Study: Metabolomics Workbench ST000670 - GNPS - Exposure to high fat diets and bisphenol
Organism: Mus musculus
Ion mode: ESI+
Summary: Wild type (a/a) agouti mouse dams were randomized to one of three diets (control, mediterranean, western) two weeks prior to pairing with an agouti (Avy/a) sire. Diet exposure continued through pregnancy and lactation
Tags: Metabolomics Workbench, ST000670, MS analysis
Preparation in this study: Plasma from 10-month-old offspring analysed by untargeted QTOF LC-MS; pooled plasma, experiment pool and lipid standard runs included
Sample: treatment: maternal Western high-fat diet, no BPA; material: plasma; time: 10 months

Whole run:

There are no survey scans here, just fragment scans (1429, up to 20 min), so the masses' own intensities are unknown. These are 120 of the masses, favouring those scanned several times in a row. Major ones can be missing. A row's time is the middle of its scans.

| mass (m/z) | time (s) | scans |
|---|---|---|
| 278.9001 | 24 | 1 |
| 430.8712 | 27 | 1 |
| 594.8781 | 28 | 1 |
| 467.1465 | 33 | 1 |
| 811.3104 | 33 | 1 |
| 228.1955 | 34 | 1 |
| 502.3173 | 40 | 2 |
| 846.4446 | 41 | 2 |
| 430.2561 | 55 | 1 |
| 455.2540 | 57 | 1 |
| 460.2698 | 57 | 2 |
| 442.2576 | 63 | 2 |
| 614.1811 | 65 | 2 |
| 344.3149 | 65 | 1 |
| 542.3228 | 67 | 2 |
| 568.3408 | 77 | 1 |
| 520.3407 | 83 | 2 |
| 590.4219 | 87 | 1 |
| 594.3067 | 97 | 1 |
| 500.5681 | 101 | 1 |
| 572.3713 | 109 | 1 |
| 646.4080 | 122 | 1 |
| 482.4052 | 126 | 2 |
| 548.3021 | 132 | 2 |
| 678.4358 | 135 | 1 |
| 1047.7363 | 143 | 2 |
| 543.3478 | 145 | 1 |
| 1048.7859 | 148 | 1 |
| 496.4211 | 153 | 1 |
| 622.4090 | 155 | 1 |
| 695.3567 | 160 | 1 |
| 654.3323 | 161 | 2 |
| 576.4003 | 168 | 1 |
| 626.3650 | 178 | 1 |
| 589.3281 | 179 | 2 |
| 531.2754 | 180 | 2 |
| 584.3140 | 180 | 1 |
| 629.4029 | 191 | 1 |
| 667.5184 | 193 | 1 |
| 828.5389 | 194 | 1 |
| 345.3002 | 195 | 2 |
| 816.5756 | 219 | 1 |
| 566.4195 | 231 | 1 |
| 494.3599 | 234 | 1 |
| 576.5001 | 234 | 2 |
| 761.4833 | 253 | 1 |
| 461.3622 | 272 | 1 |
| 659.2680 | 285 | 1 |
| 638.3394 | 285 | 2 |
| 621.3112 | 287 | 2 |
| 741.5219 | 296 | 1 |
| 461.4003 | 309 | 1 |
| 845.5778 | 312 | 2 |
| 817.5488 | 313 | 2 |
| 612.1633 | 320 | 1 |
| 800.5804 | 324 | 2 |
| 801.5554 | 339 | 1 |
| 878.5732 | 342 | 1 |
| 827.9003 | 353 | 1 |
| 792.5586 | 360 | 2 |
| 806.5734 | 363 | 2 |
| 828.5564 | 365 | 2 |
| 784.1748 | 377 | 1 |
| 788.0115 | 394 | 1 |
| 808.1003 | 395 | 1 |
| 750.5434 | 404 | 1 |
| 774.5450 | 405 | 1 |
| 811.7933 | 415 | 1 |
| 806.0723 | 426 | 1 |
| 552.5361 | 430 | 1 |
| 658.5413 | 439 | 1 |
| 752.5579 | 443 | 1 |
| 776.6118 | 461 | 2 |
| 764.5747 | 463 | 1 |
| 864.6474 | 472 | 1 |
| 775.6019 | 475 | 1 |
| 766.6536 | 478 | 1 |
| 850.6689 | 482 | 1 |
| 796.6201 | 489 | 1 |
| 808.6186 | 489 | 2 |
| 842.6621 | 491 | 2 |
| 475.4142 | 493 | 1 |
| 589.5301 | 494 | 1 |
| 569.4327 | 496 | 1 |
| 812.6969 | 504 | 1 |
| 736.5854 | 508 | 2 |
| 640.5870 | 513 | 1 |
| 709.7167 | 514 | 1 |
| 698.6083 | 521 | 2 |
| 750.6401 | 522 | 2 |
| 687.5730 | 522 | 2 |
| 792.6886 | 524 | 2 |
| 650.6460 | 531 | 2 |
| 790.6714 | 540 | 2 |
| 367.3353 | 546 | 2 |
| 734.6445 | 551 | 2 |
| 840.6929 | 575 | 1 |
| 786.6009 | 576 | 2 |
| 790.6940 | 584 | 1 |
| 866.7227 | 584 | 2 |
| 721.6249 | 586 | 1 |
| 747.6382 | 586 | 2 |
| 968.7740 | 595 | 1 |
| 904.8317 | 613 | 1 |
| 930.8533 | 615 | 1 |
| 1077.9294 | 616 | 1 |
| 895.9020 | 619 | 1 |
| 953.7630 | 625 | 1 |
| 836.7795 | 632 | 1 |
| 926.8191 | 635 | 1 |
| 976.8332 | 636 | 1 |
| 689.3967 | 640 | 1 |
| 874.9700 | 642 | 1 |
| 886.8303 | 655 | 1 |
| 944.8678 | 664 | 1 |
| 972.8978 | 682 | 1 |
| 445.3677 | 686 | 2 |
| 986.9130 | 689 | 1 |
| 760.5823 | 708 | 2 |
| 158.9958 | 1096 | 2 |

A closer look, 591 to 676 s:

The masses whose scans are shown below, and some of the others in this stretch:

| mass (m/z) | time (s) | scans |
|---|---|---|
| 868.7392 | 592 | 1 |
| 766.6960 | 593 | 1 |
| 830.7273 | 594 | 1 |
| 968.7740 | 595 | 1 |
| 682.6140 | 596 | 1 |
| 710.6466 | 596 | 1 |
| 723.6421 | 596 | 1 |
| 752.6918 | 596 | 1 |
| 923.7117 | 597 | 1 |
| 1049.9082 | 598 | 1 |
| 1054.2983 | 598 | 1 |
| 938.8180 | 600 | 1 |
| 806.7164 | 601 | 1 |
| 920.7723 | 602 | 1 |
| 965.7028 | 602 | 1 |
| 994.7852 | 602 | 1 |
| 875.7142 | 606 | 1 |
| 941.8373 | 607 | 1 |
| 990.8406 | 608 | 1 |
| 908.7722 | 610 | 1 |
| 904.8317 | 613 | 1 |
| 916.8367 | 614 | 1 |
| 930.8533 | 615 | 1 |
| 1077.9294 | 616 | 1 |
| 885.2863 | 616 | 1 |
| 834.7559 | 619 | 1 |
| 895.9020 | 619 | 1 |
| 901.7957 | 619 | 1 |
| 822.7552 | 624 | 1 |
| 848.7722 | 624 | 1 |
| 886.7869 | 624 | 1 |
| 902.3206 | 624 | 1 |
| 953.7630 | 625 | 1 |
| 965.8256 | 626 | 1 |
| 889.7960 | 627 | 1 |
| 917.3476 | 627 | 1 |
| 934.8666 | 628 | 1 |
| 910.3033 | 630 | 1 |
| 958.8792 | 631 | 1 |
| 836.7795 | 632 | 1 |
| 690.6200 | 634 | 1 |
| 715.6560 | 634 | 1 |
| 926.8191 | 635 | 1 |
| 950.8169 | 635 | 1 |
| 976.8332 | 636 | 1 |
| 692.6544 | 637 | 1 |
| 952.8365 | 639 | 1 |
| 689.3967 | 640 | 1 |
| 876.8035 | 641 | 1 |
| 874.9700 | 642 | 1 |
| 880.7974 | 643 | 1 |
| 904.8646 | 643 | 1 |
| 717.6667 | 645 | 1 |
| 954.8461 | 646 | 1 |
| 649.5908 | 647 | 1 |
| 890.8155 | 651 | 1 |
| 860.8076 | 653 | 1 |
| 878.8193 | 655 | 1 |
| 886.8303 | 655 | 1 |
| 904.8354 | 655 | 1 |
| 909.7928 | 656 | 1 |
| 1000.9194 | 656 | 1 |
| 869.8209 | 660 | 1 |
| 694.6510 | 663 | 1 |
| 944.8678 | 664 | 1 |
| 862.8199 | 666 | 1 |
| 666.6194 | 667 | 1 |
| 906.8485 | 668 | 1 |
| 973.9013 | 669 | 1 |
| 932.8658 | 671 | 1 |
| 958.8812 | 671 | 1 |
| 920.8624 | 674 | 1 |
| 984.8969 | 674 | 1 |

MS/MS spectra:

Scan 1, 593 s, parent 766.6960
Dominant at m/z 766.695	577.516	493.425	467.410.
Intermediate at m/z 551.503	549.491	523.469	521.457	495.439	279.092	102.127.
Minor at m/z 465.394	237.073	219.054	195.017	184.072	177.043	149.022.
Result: Composition C47H92NO6+; not identified further. (p = 1.00). Likely class: Glycerolipids.
Peak formulas, by exact mass:
766.695: C47H92NO6+ (precursor)
577.516: C37H69O4+
551.503: C35H67O4+
549.491: C35H65O4+
523.469: C33H63O4+
521.457: C33H61O4+
495.439: C31H59O4+
493.425: C31H57O4+
467.410: C29H55O4+
465.394: C29H53O4+

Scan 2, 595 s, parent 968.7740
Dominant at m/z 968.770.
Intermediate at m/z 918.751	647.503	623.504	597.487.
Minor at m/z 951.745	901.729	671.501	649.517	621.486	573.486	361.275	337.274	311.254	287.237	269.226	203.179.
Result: Composition C63H102NO6+; not identified further. (p = 1.00). Likely class: Glycerolipids.
Peak formulas, by exact mass:
968.770: C63H102NO6+ (precursor)
951.745: C63H99O6+
918.751: C59H100NO6+
901.729: C59H97O6+
671.501: C45H67O4+
649.517: C43H69O4+
647.503: C43H67O4+
623.504: C41H67O4+
621.486: C41H65O4+
597.487: C39H65O4+
573.486: C37H65O4+
361.275: C23H37O3+
337.274: C21H37O3+
287.237: C20H31O+
269.226: C20H29+
203.179: C15H23+

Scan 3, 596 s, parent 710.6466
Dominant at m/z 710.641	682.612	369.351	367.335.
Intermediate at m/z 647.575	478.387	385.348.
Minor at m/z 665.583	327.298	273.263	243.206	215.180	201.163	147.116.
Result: Composition C47H84NO3+; not identified further. (p = 0.91). Likely class: Steroids and steroid derivatives.
Peak formulas, by exact mass:
710.641: C47H84NO3+ (precursor)
682.612: C45H80NO3+
647.575: C45H75O2+
385.348: C27H45O+
369.351: C27H45+
367.335: C27H43+

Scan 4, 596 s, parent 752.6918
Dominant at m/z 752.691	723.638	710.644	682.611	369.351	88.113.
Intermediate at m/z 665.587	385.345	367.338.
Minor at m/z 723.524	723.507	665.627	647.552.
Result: Precursor loses C3H6 to 710.644. Low-mass fragments fit 88.113 C5H14N+. No formula scored well. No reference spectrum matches.

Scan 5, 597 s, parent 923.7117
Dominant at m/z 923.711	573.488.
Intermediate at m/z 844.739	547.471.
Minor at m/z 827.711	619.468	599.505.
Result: Best ion formula, uncertain: C59H96NaO6+.
Peak formulas, by exact mass:
923.711: C59H96NaO6+ (precursor)
599.505: C39H67O4+

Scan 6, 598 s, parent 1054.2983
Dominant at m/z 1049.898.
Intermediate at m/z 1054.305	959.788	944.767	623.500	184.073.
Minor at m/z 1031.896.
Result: Likely siloxane background ion. This scan alone may not settle the call. (p = 0.93)

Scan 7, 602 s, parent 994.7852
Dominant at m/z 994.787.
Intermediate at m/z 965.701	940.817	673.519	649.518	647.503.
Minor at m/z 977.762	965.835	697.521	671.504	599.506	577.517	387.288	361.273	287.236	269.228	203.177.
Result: Level 3: TG 62:13 | C65H100O6 | [M+NH4]+.
Peak formulas, by exact mass:
994.787: C65H104NO6+ (precursor)
977.762: C65H101O6+
697.521: C47H69O4+
673.519: C45H69O4+
671.504: C45H67O4+
649.518: C43H69O4+
647.503: C43H67O4+
577.517: C37H69O4+
387.288: C25H39O3+
361.273: C23H37O3+
287.236: C20H31O+
269.228: C20H29+

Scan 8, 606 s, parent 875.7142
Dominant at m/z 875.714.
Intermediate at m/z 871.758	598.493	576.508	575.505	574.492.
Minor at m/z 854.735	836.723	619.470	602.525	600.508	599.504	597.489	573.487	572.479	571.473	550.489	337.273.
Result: Best ion formula, uncertain: C55H96NaO6+. (p = 0.56).
Peak formulas, by exact mass:
875.714: C55H96NaO6+ (precursor)
619.470: C39H64NaO4+
575.505: C37H67O4+

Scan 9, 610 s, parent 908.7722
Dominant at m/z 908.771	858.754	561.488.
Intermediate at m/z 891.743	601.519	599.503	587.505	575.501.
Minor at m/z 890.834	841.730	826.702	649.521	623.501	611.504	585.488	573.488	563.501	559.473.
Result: Composition C58H102NO6+; not identified further. (p = 0.95). Likely class: Glycerolipids.
Peak formulas, by exact mass:
908.771: C58H102NO6+ (precursor)
891.743: C58H99O6+
858.754: C54H100NO6+
841.730: C54H97O6+
649.521: C43H69O4+
623.501: C41H67O4+
611.504: C40H67O4+
601.519: C39H69O4+
599.503: C39H67O4+
587.505: C38H67O4+
585.488: C38H65O4+
575.501: C37H67O4+
573.488: C37H65O4+
563.501: C36H67O4+
561.488: C36H65O4+
559.473: C36H63O4+

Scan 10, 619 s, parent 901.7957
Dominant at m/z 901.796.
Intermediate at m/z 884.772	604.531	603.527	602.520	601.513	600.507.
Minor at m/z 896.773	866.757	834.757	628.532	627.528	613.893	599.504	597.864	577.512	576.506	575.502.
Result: Best ion formula, uncertain: C56H105N2O6+. Another ion of the same compound would help confirm this. (p = 0.87).
Peak formulas, by exact mass:
901.796: C56H105N2O6+ (precursor)
884.772: C56H102NO6+
866.757: C56H100NO5+
834.757: C52H100NO6+
628.532: C40H70NO4+
627.528: C36H71N2O6+
604.531: C38H70NO4+
601.513: C34H69N2O6+
599.504: C39H67O4+
577.512: C32H69N2O6+

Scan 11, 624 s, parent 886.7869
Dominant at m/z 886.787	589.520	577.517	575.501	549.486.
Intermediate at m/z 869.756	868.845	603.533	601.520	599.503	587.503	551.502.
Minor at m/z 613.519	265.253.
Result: Best ion formula, uncertain: C56H104NO6+.
Peak formulas, by exact mass:
886.787: C56H104NO6+ (precursor)
869.756: C56H101O6+
613.519: C40H69O4+
603.533: C39H71O4+
601.520: C39H69O4+
599.503: C39H67O4+
589.520: C38H69O4+
587.503: C38H67O4+
577.517: C37H69O4+
575.501: C37H67O4+
551.502: C35H67O4+
549.486: C35H65O4+

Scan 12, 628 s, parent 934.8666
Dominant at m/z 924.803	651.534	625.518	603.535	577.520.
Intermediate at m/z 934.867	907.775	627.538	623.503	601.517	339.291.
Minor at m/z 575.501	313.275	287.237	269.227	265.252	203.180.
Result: Best ion formula, uncertain: C59H114NO6+.

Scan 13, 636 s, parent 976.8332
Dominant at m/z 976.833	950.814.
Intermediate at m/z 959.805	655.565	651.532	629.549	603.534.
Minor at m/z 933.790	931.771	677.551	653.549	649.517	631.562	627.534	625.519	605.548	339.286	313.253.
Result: Composition C63H110NO6+; not identified further. (p = 0.99). Likely class: Glycerolipids.
Peak formulas, by exact mass:
976.833: C63H110NO6+ (precursor)
959.805: C63H107O6+
950.814: C61H108NO6+
933.790: C61H105O6+
931.771: C61H103O6+
677.551: C45H73O4+
655.565: C43H75O4+
653.549: C43H73O4+
651.532: C43H71O4+
649.517: C43H69O4+
629.549: C41H73O4+
627.534: C41H71O4+
605.548: C39H73O4+
603.534: C39H71O4+

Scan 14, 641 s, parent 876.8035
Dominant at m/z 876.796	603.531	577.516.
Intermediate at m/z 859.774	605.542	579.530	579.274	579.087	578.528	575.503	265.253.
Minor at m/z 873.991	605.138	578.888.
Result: Level 3: TG 52:2 | C55H102O6 | [M+NH4]+.
Peak formulas, by exact mass:
876.796: C55H106NO6+ (precursor)
859.774: C55H103O6+
575.503: C37H67O4+
265.253: C18H33O+

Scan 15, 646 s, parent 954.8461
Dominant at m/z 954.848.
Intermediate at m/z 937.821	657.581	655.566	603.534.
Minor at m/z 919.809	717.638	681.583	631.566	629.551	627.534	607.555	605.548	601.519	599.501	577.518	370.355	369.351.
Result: Lipid: TG 58:5 (C61H108O6, [M+NH4]+). Only the total of carbons and double bonds is known.
Peak formulas, by exact mass:
954.848: C61H112NO6+ (precursor)
937.821: C61H109O6+
919.809: C61H107O5+
717.638: C46H85O5+
681.583: C45H77O4+
657.581: C43H77O4+
655.566: C43H75O4+
631.566: C41H75O4+
629.551: C41H73O4+
627.534: C41H71O4+
605.548: C39H73O4+
603.534: C39H71O4+
601.519: C39H69O4+
599.501: C39H67O4+
577.518: C37H69O4+
369.351: C27H45+

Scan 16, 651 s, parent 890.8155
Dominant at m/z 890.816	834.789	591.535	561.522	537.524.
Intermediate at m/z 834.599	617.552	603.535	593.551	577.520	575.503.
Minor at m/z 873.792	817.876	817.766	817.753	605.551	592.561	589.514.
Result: Composition C56H108NO6+; not identified further. (p = 0.93). Likely class: Glycerolipids.
Peak formulas, by exact mass:
890.816: C56H108NO6+ (precursor)
873.792: C56H105O6+
834.789: C53H104NO5+
817.766: C53H101O5+
617.552: C40H73O4+
605.551: C39H73O4+
603.535: C39H71O4+
593.551: C38H73O4+
591.535: C38H71O4+
577.520: C37H69O4+
575.503: C37H67O4+
561.522: C37H69O3+
537.524: C35H69O3+

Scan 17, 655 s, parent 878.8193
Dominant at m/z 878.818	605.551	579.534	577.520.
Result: Level 3: TG 52:1 | C55H104O6 | [M+NH4]+. Sum composition; the individual chains are not resolved.
Peak formulas, by exact mass:
878.818: C55H108NO6+ (precursor)
605.551: C39H73O4+
579.534: C37H71O4+
577.520: C37H69O4+

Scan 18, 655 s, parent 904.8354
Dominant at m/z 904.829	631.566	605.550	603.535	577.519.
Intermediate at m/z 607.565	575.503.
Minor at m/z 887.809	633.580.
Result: [M+NH4]+ of TG 54:2, C57H106O6 (rule-based lipid annotation). Sum composition; the individual chains are not resolved.
Peak formulas, by exact mass:
904.829: C57H110NO6+ (precursor)
887.809: C57H107O6+
633.580: C41H77O4+
631.566: C41H75O4+
607.565: C39H75O4+
605.550: C39H73O4+
603.535: C39H71O4+
577.519: C37H69O4+
575.503: C37H67O4+

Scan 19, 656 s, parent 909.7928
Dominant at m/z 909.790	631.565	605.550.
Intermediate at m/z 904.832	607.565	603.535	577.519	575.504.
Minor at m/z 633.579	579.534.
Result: Elutes with scan 18, and the two masses fit one molecule, C57H106O6, as [M+NH4]+ there and [M+Na]+ here. The ion is then C57H106NaO6+.

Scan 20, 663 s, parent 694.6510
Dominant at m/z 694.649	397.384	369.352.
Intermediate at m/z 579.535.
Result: [M+NH4]+ of C47H80O2: SE 29:1/18:2, CCCCCC=CCC=CCCCCCCCC(=O)OC1CCC2(C)C(=CCC3C2CCC2(C)C(C(C)CCC(CC)C(C)C)CCC32)C1, or an isomer much like it. (p = 0.94). Likely class: Steroids and steroid derivatives.
Chance of each structure for C47H80O2 [M+NH4]+:
SE 29:1/18:2, CCCCCC=CCC=CCCCCCCCC(=O)OC1CCC2(C)C(=CCC3C2CCC2(C)C(C(C)CCC(CC)C(C)C)CCC32)C1 0.46
CCCCCC1CC1CC1CC1CCCCCCCC(=O)OC1CCC2(C)C(=CCC3C2CCC2(C)C(C(C)CCCC(C)C)CCC32)C1 0.09
something else 0.45
Peak formulas, by exact mass:
694.649: C47H84NO2+ (precursor)
579.535: C40H69NO+•
397.384: C29H49+
369.352: C27H45+

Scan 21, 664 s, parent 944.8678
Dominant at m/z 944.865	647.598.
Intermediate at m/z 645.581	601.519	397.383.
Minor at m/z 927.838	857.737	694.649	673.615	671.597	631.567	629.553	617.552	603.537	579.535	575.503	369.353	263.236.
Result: Level 3: TG 57:3 | C60H110O6 | [M+NH4]+. Only the total of carbons and double bonds is known.
Peak formulas, by exact mass:
944.865: C60H114NO6+ (precursor)
927.838: C60H111O6+
673.615: C44H81O4+
671.597: C44H79O4+
647.598: C42H79O4+
645.581: C42H77O4+
631.567: C41H75O4+
629.553: C41H73O4+
617.552: C40H73O4+
603.537: C39H71O4+
601.519: C39H69O4+
579.535: C37H71O4+
575.503: C37H67O4+
397.383: C29H49+
369.353: C27H45+

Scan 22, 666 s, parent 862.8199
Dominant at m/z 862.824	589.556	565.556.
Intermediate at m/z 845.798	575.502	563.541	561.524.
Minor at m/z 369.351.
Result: C55H104O5, [M+NH4]+: TG O-52:2 or an isomer (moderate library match). Only the total of carbons and double bonds is known. Compound class: ether triacylglycerol.
Peak formulas, by exact mass:
862.824: C55H108NO5+ (precursor)
589.556: C39H73O3+
565.556: C37H73O3+

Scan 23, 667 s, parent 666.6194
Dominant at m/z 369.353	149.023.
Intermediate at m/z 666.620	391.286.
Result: Level 3: CE 18:2 | C45H76O2 | [M+NH4]+. Double-bond position and branching are not determined.
Peak formulas, by exact mass:
666.620: C45H80NO2+ (precursor)
369.353: C27H45+

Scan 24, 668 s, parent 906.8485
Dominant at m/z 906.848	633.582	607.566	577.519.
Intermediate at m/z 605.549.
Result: [M+NH4]+ of TG 54:1, C57H108O6 (rule-based lipid annotation).
Peak formulas, by exact mass:
906.848: C57H112NO6+ (precursor)
633.582: C41H77O4+
607.566: C39H75O4+
605.549: C39H73O4+
577.519: C37H69O4+

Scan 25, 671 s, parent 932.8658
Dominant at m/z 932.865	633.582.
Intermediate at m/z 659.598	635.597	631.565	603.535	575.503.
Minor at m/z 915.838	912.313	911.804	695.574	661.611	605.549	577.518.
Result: Lipid: TG 56:2 (C59H110O6, [M+NH4]+). Sum composition; the individual chains are not resolved.
Peak formulas, by exact mass:
932.865: C59H114NO6+ (precursor)
915.838: C59H111O6+
661.611: C43H81O4+
659.598: C43H79O4+
635.597: C41H79O4+
633.582: C41H77O4+
631.565: C41H75O4+
605.549: C39H73O4+
603.535: C39H71O4+
577.518: C37H69O4+
575.503: C37H67O4+

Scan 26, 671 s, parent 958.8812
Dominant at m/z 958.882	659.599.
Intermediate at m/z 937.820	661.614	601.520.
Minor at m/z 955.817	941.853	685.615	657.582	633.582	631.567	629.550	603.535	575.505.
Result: [M+NH4]+ of TG 58:3, C61H112O6 (rule-based lipid annotation). Only the total of carbons and double bonds is known.
Peak formulas, by exact mass:
958.882: C61H116NO6+ (precursor)
941.853: C61H113O6+
685.615: C45H81O4+
661.614: C43H81O4+
659.599: C43H79O4+
657.582: C43H77O4+
633.582: C41H77O4+
631.567: C41H75O4+
629.550: C41H73O4+
603.535: C39H71O4+
601.520: C39H69O4+
575.505: C37H67O4+

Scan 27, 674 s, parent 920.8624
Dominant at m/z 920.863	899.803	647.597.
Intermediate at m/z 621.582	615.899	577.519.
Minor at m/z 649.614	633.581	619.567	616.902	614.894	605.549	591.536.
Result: Level 3: TG 55:1 | C58H110O6 | [M+NH4]+. Only the total of carbons and double bonds is known.
Peak formulas, by exact mass:
920.863: C58H114NO6+ (precursor)
647.597: C42H79O4+
633.581: C41H77O4+
621.582: C40H77O4+
619.567: C40H75O4+
591.536: C38H71O4+
577.519: C37H69O4+

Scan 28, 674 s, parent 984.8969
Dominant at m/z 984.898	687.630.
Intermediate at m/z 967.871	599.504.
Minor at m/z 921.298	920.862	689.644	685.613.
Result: [M+NH4]+ of TG 60:4, C63H114O6 (rule-based lipid annotation). Sum composition; the individual chains are not resolved.
Peak formulas, by exact mass:
984.898: C63H118NO6+ (precursor)
967.871: C63H115O6+
920.862: C58H114NO6+
687.630: C45H83O4+
685.613: C45H81O4+
599.504: C39H67O4+

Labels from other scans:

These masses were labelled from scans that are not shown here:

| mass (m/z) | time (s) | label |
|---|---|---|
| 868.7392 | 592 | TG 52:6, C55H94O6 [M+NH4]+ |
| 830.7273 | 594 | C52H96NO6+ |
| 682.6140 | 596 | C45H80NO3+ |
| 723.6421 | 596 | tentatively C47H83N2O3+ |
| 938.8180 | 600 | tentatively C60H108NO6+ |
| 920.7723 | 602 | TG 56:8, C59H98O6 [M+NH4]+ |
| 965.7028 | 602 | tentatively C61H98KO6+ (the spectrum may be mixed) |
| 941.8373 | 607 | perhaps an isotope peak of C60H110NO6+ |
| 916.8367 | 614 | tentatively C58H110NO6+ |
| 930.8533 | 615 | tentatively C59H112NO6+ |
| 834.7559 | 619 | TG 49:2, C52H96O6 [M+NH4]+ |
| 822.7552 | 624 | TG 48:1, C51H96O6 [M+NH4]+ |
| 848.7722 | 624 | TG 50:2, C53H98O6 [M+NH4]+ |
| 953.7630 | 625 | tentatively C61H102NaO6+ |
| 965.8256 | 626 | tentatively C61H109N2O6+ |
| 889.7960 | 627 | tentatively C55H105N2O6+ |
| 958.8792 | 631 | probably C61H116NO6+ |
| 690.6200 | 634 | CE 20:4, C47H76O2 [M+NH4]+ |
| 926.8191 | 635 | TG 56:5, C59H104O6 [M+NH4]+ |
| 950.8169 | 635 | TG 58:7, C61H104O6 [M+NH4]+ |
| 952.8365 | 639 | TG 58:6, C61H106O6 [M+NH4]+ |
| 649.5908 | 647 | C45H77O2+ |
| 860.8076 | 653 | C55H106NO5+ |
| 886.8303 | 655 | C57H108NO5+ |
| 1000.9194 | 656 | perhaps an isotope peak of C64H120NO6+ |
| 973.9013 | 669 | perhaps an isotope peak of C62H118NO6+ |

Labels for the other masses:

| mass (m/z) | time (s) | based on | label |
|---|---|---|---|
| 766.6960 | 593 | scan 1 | C47H92NO6+ |
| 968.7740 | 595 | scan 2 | C63H102NO6+ |
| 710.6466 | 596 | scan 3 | C47H84NO3+ |
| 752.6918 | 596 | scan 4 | unknown |
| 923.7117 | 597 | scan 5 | tentatively C59H96NaO6+ |
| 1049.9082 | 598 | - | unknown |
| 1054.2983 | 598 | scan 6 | probably a siloxane background ion |
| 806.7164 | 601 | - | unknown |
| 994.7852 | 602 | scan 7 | TG 62:13, C65H100O6 [M+NH4]+ |
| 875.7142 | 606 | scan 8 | tentatively C55H96NaO6+ |
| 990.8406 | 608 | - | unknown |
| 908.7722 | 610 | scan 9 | C58H102NO6+ |
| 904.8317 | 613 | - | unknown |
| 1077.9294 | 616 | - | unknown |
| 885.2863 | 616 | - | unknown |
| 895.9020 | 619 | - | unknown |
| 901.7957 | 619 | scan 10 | tentatively C56H105N2O6+ |
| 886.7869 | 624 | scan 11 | tentatively C56H104NO6+ |
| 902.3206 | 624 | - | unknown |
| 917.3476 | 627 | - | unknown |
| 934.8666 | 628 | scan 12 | perhaps an isotope peak of C59H114NO6+ |
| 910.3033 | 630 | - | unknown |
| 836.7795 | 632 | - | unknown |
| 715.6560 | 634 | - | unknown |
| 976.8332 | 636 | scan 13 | C63H110NO6+ |
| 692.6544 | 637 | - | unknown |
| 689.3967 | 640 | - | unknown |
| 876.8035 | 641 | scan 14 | TG 52:2, C55H102O6 [M+NH4]+ |
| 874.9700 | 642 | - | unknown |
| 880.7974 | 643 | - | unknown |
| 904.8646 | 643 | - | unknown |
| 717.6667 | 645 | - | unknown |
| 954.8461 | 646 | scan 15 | TG 58:5, C61H108O6 [M+NH4]+ |
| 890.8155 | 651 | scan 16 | C56H108NO6+ |
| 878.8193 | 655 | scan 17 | TG 52:1, C55H104O6 [M+NH4]+ |
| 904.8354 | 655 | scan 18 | TG 54:2, C57H106O6 [M+NH4]+ |
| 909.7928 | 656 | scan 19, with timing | probably [M+Na]+ of the molecule that gives 904.8354 (TG 54:2) |
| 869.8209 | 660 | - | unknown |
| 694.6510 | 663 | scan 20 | SE 29:1/18:2 or an isomer, C47H80O2 [M+NH4]+ |
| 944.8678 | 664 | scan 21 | TG 57:3, C60H110O6 [M+NH4]+ |
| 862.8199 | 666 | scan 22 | tentatively TG O-52:2 or an isomer, C55H104O5 [M+NH4]+ |
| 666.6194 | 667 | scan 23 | CE 18:2, C45H76O2 [M+NH4]+ |
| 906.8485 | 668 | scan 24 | TG 54:1, C57H108O6 [M+NH4]+ |
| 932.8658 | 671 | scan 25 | TG 56:2, C59H110O6 [M+NH4]+ |
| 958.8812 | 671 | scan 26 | TG 58:3, C61H112O6 [M+NH4]+ |
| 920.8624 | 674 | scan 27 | TG 55:1, C58H110O6 [M+NH4]+ |
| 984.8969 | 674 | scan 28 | TG 60:4, C63H114O6 [M+NH4]+ |

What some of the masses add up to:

- At 655 s, 2 masses probably come from one molecule, TG 54:2 (C57H106O6): 904.8354 [M+NH4]+ and 909.7928 [M+Na]+.